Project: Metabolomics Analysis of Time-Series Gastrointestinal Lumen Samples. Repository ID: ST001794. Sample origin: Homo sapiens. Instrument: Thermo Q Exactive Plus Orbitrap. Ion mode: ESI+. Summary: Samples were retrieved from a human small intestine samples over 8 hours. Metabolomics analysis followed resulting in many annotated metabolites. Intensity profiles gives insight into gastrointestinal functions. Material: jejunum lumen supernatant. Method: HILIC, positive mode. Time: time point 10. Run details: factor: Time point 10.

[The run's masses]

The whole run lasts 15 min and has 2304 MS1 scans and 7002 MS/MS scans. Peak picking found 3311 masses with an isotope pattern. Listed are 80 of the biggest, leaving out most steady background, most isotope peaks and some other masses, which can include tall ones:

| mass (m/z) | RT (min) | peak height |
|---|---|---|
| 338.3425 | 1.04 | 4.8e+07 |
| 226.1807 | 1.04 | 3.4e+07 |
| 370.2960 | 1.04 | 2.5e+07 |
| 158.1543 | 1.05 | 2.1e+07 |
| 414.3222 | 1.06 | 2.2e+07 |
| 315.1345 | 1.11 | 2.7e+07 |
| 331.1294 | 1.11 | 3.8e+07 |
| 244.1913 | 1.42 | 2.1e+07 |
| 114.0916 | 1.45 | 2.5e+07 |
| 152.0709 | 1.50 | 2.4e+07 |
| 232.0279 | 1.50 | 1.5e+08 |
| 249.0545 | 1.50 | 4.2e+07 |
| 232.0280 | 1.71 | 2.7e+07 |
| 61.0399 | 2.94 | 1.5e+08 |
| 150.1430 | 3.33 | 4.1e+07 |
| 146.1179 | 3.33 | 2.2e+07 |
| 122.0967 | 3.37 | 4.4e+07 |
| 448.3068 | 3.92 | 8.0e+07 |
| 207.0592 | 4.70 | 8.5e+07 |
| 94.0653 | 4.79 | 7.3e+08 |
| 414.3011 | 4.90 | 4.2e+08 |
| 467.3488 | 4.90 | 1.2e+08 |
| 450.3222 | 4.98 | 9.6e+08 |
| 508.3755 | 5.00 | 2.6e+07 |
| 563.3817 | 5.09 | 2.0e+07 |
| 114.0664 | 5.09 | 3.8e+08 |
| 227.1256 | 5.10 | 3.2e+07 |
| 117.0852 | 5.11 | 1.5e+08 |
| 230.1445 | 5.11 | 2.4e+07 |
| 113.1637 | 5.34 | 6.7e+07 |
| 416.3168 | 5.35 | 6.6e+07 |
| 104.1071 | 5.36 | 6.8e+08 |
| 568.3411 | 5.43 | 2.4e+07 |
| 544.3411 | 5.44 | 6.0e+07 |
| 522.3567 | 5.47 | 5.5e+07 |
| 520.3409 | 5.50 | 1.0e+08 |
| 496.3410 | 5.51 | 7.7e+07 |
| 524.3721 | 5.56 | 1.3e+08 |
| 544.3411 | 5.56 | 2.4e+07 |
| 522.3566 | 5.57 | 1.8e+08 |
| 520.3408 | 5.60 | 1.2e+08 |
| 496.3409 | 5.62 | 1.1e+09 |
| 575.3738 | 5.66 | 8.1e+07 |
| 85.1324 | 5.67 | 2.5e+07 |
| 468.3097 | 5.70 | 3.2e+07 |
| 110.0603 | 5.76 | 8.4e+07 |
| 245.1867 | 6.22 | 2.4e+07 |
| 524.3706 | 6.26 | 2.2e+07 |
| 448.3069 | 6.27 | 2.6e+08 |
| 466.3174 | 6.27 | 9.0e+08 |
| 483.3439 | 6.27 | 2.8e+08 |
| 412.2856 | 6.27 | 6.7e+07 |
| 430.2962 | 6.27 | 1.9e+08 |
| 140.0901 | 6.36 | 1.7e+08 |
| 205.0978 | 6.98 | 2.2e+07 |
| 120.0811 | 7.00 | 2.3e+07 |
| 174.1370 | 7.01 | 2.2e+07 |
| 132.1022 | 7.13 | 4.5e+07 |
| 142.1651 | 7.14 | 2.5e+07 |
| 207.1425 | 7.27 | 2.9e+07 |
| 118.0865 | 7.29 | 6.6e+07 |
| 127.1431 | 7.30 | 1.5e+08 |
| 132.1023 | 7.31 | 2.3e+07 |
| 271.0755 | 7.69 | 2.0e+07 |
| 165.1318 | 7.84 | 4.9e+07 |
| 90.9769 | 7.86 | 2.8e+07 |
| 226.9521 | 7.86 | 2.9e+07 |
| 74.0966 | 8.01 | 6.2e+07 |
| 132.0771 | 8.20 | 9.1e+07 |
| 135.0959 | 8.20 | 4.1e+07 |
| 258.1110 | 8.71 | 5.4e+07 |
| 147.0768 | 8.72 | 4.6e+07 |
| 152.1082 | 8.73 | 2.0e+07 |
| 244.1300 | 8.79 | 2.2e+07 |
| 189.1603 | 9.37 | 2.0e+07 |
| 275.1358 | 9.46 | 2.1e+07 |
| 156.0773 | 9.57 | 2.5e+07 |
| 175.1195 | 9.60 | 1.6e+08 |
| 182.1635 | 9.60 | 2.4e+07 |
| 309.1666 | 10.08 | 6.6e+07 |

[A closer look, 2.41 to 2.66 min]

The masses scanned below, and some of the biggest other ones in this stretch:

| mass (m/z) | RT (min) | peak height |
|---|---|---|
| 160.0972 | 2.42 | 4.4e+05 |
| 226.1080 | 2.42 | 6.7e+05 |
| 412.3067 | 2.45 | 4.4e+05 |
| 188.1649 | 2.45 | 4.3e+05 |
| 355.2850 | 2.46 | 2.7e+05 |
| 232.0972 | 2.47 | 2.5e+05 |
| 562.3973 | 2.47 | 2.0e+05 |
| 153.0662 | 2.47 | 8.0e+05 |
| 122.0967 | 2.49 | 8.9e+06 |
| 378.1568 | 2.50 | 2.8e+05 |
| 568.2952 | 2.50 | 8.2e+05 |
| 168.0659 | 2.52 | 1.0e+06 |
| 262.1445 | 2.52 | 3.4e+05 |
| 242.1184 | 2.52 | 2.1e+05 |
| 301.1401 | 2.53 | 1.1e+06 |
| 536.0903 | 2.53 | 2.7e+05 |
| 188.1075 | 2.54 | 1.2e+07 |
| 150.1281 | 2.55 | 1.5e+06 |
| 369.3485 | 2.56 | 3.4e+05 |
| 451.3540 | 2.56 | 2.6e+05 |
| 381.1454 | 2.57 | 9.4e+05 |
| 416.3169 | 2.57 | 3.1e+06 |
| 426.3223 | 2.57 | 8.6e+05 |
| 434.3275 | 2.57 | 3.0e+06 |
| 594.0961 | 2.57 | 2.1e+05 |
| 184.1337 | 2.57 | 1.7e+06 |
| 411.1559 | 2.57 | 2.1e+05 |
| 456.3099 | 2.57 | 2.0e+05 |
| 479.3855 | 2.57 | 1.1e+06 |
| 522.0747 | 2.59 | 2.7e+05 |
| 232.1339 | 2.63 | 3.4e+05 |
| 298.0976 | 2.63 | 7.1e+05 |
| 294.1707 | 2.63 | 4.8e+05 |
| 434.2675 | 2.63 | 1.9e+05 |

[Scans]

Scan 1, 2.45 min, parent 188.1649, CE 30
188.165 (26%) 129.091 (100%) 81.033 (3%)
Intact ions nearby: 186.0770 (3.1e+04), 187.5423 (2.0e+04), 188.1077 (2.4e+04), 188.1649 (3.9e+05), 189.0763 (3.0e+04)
Composition C10H22NO2+; not identified further. (p = 0.98).
Peaks:
- m/z 129.091 C7H13O2+
- m/z 188.165 precursor

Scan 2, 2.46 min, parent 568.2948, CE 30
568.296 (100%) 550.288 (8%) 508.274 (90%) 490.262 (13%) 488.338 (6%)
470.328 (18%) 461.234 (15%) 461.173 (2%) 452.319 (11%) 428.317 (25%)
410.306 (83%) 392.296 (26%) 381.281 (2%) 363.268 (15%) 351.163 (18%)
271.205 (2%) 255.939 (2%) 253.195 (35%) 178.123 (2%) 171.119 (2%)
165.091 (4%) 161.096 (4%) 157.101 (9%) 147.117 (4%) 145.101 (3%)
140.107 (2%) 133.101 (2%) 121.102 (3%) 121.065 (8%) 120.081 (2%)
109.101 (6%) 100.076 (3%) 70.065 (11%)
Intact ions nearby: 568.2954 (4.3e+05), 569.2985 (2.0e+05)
Likely formula C29H45NO8S ([M+H]+, ion C29H46NO8S+). (p = 0.86). Likely class: Steroids and steroid derivatives.
Peaks:
- m/z 70.065 C4H8N+
- m/z 109.101 C8H13+
- m/z 121.065 C8H9O+
- m/z 147.117 C11H15+
- m/z 157.101 C12H13+
- m/z 165.091 C10H13O2+
- m/z 253.195 C19H25+
- m/z 351.163 C19H27O4S+
- m/z 392.296 C27H38NO+
- m/z 410.306 C27H40NO2+
- m/z 428.317 C27H42NO3+
- m/z 470.328 C29H44NO4+
- m/z 488.338 C29H46NO5+
- m/z 490.262 C24H42O8S+•
- m/z 508.274 C27H42NO6S+
- m/z 568.296 precursor

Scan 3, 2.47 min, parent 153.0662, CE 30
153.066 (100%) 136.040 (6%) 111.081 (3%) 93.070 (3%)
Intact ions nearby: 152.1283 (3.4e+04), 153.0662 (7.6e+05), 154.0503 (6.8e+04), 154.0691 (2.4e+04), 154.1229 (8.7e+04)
Likely formula C7H8N2O2 ([M+H]+, ion C7H9N2O2+). (p = 0.86).
Chance of each structure for C7H8N2O2 [M+H]+:
- 16% N1-Methyl-4-pyridone-3-carboxamide, Cn1ccc(=O)c(C(N)=O)c1
- 8% 3,4-dihydroxybenzenecarboximidamide, N=C(N)c1ccc(O)c(O)c1
- 5% 2,4-dihydroxybenzenecarboximidamide, N=C(N)c1ccc(O)cc1O
- 71% not listed
Peaks:
- m/z 136.040 C7H6NO2+
- m/z 153.066 precursor

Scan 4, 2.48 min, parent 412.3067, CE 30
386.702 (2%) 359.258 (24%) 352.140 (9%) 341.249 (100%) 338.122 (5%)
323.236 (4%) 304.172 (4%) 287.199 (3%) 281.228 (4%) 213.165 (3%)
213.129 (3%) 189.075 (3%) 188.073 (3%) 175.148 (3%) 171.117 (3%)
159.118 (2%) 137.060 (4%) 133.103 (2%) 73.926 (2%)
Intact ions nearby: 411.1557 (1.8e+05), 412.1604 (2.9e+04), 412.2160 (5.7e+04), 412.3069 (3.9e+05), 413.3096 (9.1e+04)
Tentatively Norcholic acid, CC(CC(=O)O)C1CCC2C3C(O)CC4CC(O)CCC4(C)C3CC(O)C12C (C23H38O5, [M+NH4]+). (p = 0.61). Likely class: Steroids and steroid derivatives.
Chance of each structure for C23H38O5 [M+NH4]+:
- 61% Norcholic acid, CC(CC(=O)O)C1CCC2C3C(O)CC4CC(O)CCC4(C)C3CC(O)C12C
- 8% Noravicholic acid, CC(CC(=O)O)C1C(O)CC2C3C(O)CC4CC(O)CCC4(C)C3CCC21C
- 5% CC(CCC(=O)O)C1CCC2C1C(O)CC1C2C(O)CC2CC(O)CCC21C
- 3% CC12CCC(O)CC1CC(O)C1C2CC(O)C2(C)C(CCCC(=O)O)CCC12
- 3% CC(CCC(=O)O)C1CCC2C3C(O)CC4CC(O)CCC4C3CC(O)C12C
- 20% not listed
Peaks:
- m/z 341.249 C23H33O2+
- m/z 359.258 C23H35O3+

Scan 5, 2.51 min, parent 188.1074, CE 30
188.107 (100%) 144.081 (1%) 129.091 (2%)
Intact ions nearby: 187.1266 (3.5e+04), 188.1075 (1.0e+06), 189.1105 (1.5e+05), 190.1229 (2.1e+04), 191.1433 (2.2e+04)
Ion formula probably C12H14NO+. This scan alone may not settle the call.

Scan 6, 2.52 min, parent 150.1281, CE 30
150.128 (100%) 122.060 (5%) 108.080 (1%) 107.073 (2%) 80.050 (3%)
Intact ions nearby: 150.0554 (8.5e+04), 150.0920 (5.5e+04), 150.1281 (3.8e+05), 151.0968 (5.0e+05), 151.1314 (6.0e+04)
Composition C10H16N+; not identified further. (p = 1.00). Likely class: Pyridines and derivatives.
Chance of each structure for C10H16N [M]+:
- 16% 1-pentylpyridin-1-ium, CCCCC[n+]1ccccc1
- 10% 1-(3-methylbutyl)pyridin-1-ium, CC(C)CC[n+]1ccccc1
- 74% not listed
Peaks:
- m/z 80.050 C5H6N+
- m/z 107.073 C7H9N+•
- m/z 108.080 C7H10N+
- m/z 150.128 precursor

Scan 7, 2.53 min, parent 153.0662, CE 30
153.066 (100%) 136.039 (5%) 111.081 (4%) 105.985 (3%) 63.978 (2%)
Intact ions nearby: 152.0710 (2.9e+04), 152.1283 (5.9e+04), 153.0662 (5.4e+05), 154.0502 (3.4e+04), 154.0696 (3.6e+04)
Likely formula C7H8N2O2 ([M+H]+, ion C7H9N2O2+).

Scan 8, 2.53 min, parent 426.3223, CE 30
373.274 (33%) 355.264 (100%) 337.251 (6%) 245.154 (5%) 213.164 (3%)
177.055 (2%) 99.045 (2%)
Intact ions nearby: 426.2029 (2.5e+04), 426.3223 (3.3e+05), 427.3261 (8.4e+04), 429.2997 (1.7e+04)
Tentatively cholic acid, CC(CCC(=O)O)C1CCC2C3C(O)CC4CC(O)CCC4(C)C3CC(O)C12C (C24H40O5, [M+NH4]+). (p = 0.64). Likely class: Steroids and steroid derivatives.
Chance of each structure for C24H40O5 [M+NH4]+:
- 64% cholic acid, CC(CCC(=O)O)C1CCC2C3C(O)CC4CC(O)CCC4(C)C3CC(O)C12C
- 4% avicholic acid, CC(CCC(=O)O)C1C(O)CC2C3C(O)CC4CC(O)CCC4(C)C3CCC21C
- 32% not listed
Peaks:
- m/z 355.264 C24H35O2+
- m/z 373.274 C24H37O3+

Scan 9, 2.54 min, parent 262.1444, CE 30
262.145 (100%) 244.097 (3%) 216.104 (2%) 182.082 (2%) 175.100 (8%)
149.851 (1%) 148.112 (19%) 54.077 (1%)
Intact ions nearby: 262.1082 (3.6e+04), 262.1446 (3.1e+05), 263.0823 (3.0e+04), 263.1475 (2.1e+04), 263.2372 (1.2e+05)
Composition C15H20NO3+; not identified further. (p = 0.96).
Peaks:
- m/z 148.112 C10H14N+
- m/z 175.100 C11H13NO+•
- m/z 182.082 C9H12NO3+
- m/z 262.145 precursor

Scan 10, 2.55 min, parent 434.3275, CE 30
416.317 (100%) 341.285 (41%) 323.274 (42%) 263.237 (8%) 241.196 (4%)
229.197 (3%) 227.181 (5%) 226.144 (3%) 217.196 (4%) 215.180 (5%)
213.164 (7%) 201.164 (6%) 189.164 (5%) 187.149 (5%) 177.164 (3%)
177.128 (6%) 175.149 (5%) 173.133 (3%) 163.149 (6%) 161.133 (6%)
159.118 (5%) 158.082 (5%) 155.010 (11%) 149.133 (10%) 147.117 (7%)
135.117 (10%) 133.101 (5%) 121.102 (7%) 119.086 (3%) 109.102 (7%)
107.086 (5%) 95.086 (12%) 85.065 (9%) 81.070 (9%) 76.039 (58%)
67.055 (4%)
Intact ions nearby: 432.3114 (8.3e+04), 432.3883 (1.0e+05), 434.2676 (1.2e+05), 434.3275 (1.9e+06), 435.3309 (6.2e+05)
Glycolithocholic acid, C26H43NO4, [M+H]+, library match (level 2). SMILES CC(CCC(=O)NCC(=O)O)C1CCC2C3CCC4CC(O)CCC4(C)C3CCC12C Stereochemistry is not determined. Belongs to Steroids and steroid derivatives.
Peaks:
- m/z 76.039 C2H6NO2+
- m/z 81.070 C6H9+
- m/z 85.065 C5H9O+
- m/z 95.086 C7H11+
- m/z 107.086 C8H11+
- m/z 109.102 C8H13+
- m/z 119.086 C9H11+
- m/z 121.102 C9H13+
- m/z 133.101 C10H13+
- m/z 135.117 C10H15+
- m/z 147.117 C11H15+
- m/z 149.133 C11H17+
- m/z 158.082 C7H12NO3+ (*C(C)CCC(=O)NCC(=O)O)
- m/z 159.118 C12H15+
- m/z 161.133 C12H17+
- m/z 163.149 C12H19+
- m/z 173.133 C13H17+
- m/z 175.149 C13H19+
- m/z 187.149 C14H19+
- m/z 189.164 C14H21+
- m/z 201.164 C15H21+
- m/z 213.164 C16H21+
- m/z 215.180 C16H23+
- m/z 227.181 C17H23+
- m/z 241.196 C18H25+
- m/z 323.274 C24H35+
- m/z 341.285 C24H37O+
- m/z 416.317 C26H42NO3+

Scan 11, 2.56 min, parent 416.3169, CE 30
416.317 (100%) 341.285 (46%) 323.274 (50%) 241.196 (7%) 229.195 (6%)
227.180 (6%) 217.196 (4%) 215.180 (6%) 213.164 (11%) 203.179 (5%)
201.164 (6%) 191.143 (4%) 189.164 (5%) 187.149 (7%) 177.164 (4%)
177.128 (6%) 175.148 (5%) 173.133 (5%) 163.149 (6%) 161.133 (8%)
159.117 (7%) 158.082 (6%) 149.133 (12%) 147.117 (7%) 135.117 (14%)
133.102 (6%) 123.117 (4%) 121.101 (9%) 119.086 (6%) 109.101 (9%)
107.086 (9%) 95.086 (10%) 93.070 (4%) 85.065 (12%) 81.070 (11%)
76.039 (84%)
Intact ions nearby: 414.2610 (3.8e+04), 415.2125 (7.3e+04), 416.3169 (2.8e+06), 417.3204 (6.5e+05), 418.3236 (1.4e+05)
Elutes with scan 10, and the two masses fit one molecule, C26H43NO4, as [M+H]+ there and [M+H-H2O]+ here. The ion is then C26H42NO3+.
Peaks:
- m/z 76.039 C2H6NO2+
- m/z 81.070 C6H9+
- m/z 85.065 C5H9O+
- m/z 93.070 C7H9+
- m/z 95.086 C7H11+
- m/z 107.086 C8H11+
- m/z 109.101 C8H13+
- m/z 119.086 C9H11+
- m/z 121.101 C9H13+
- m/z 123.117 C9H15+
- m/z 133.102 C10H13+
- m/z 135.117 C10H15+
- m/z 147.117 C11H15+
- m/z 149.133 C11H17+
- m/z 158.082 C7H12NO3+
- m/z 159.117 C12H15+
- m/z 161.133 C12H17+
- m/z 163.149 C12H19+
- m/z 173.133 C13H17+
- m/z 175.148 C13H19+
- m/z 177.128 C12H17O+
- m/z 177.164 C13H21+
- m/z 187.149 C14H19+
- m/z 189.164 C14H21+
- m/z 191.143 C13H19O+
- m/z 201.164 C15H21+
- m/z 203.179 C15H23+
- m/z 213.164 C16H21+
- m/z 215.180 C16H23+
- m/z 217.196 C16H25+
- m/z 227.180 C17H23+
- m/z 229.195 C17H25+
- m/z 241.196 C18H25+
- m/z 323.274 C24H35+
- m/z 341.285 C24H37O+
- m/z 416.317 precursor

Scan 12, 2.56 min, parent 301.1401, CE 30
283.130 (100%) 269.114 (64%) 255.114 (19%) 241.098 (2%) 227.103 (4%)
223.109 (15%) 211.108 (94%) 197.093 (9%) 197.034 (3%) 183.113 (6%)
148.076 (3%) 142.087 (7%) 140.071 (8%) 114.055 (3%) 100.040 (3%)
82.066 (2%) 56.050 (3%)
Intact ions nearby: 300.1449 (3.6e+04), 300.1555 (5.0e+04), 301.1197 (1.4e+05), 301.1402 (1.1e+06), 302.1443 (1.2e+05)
Likely formula C13H20N2O6 ([M+H]+, ion C13H21N2O6+). (p = 0.93).
Peaks:
- m/z 140.071 C7H10NO2+
- m/z 142.087 C7H12NO2+
- m/z 183.113 C9H15N2O2+
- m/z 197.093 C9H13N2O3+
- m/z 211.108 C10H15N2O3+
- m/z 223.109 C11H15N2O3+
- m/z 269.114 C12H17N2O5+
- m/z 283.130 C13H19N2O5+

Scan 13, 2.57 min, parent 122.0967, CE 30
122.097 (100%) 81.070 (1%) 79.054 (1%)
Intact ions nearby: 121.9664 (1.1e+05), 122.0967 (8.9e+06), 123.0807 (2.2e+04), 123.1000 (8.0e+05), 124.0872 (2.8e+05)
Composition C8H12N+; not identified further. This scan alone may not settle the call. (p = 0.98).
Peaks:
- m/z 79.054 C6H7+
- m/z 81.070 C6H9+
- m/z 122.097 precursor

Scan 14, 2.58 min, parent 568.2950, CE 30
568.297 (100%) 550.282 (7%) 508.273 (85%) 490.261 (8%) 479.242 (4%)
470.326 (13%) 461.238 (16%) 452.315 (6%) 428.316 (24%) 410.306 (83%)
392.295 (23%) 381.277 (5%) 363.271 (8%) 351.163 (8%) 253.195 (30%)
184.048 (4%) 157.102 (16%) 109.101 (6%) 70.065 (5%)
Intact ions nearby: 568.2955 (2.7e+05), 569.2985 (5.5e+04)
Likely formula C29H45NO8S ([M+H]+, ion C29H46NO8S+). (p = 0.86). Likely class: Steroids and steroid derivatives.
Peaks:
- m/z 70.065 C4H8N+
- m/z 109.101 C8H13+
- m/z 157.102 C12H13+
- m/z 253.195 C19H25+
- m/z 351.163 C19H27O4S+
- m/z 392.295 C27H38NO+
- m/z 410.306 C27H40NO2+
- m/z 428.316 C27H42NO3+
- m/z 461.238 C26H37O5S+
- m/z 508.273 C27H42NO6S+
- m/z 568.297 precursor

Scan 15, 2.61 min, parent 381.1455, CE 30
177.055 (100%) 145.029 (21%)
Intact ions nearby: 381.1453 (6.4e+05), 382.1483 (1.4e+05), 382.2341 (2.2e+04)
[M+H]+ of C21H20N2O5; probably COc1cc(C=CC(=O)NC(Cc2c[nH]c3ccccc23)C(=O)O)ccc1O or a near isomer. (p = 0.83).
Chance of each structure for C21H20N2O5 [M+H]+:
- 46% COc1cc(C=CC(=O)NC(Cc2c[nH]c3ccccc23)C(=O)O)ccc1O
- 4% COc1cc(C=CC(=O)OC(=O)C(N)Cc2c[nH]c3ccccc23)ccc1O (in silico)
- 50% not listed
Peaks:
- m/z 145.029 C9H5O2+
- m/z 177.055 C10H9O3+

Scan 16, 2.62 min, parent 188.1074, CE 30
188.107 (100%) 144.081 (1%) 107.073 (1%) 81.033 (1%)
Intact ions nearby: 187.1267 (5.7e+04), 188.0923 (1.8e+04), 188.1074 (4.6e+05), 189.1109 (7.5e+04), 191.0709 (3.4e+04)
Likely formula C12H13NO ([M+H]+, ion C12H14NO+). (p = 0.88).
Peaks:
- m/z 81.033 C5H5O+
- m/z 107.073 C7H9N+•
- m/z 144.081 C10H10N+
- m/z 188.107 precursor

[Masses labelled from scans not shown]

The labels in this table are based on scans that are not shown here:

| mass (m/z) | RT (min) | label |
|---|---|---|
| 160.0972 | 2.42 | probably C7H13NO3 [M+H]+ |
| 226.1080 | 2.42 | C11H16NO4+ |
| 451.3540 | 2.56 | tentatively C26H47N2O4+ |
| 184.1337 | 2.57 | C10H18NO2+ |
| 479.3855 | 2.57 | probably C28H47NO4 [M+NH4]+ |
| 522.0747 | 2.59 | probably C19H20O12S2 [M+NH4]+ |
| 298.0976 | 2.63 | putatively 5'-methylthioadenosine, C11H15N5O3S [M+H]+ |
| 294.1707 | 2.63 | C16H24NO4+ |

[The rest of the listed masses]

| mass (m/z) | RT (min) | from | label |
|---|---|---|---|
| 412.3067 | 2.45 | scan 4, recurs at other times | tentatively Norcholic acid, C23H38O5 [M+NH4]+ (perhaps background, or a peak's tail) |
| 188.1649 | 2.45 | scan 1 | C10H22NO2+ |
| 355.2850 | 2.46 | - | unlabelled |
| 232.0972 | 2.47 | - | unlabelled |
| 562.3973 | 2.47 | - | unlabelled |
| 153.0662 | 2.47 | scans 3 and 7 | probably C7H8N2O2 [M+H]+ |
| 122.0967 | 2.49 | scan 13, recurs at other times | probably C8H12N+ (perhaps background, or a peak's tail) |
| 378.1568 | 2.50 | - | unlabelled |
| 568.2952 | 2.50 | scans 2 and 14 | probably C29H45NO8S [M+H]+ |
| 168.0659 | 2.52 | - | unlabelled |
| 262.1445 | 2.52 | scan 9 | C15H20NO3+ |
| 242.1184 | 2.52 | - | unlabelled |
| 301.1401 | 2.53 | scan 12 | probably C13H20N2O6 [M+H]+ |
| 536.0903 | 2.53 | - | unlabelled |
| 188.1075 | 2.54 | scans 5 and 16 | probably C12H13NO [M+H]+ |
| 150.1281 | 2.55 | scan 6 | C10H16N+ |
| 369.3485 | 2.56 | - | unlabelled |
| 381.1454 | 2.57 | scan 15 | likely COc1cc(C=CC(=O)NC(Cc2c[nH]c3ccccc23)C(=O)O)ccc1O or an isomer, C21H20N2O5 [M+H]+ |
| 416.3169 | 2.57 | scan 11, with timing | probably [M+H-H2O]+ of the molecule that gives 434.3275 (putatively Glycolithocholic acid) |
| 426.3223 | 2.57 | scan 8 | tentatively cholic acid, C24H40O5 [M+NH4]+ |
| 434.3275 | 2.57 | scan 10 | putatively Glycolithocholic acid, C26H43NO4 [M+H]+ |
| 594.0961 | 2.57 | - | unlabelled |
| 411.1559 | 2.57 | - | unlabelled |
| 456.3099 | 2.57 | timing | probably [M+Na]+ of the molecule that gives 434.3275 (putatively Glycolithocholic acid) |
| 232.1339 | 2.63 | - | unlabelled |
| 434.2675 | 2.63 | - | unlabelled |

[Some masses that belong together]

- At 2.57 min, 3 masses probably come from one molecule, putatively Glycolithocholic acid (C26H43NO4): 434.3275 [M+H]+, 456.3099 [M+Na]+ and 416.3169 [M+H-H2O]+.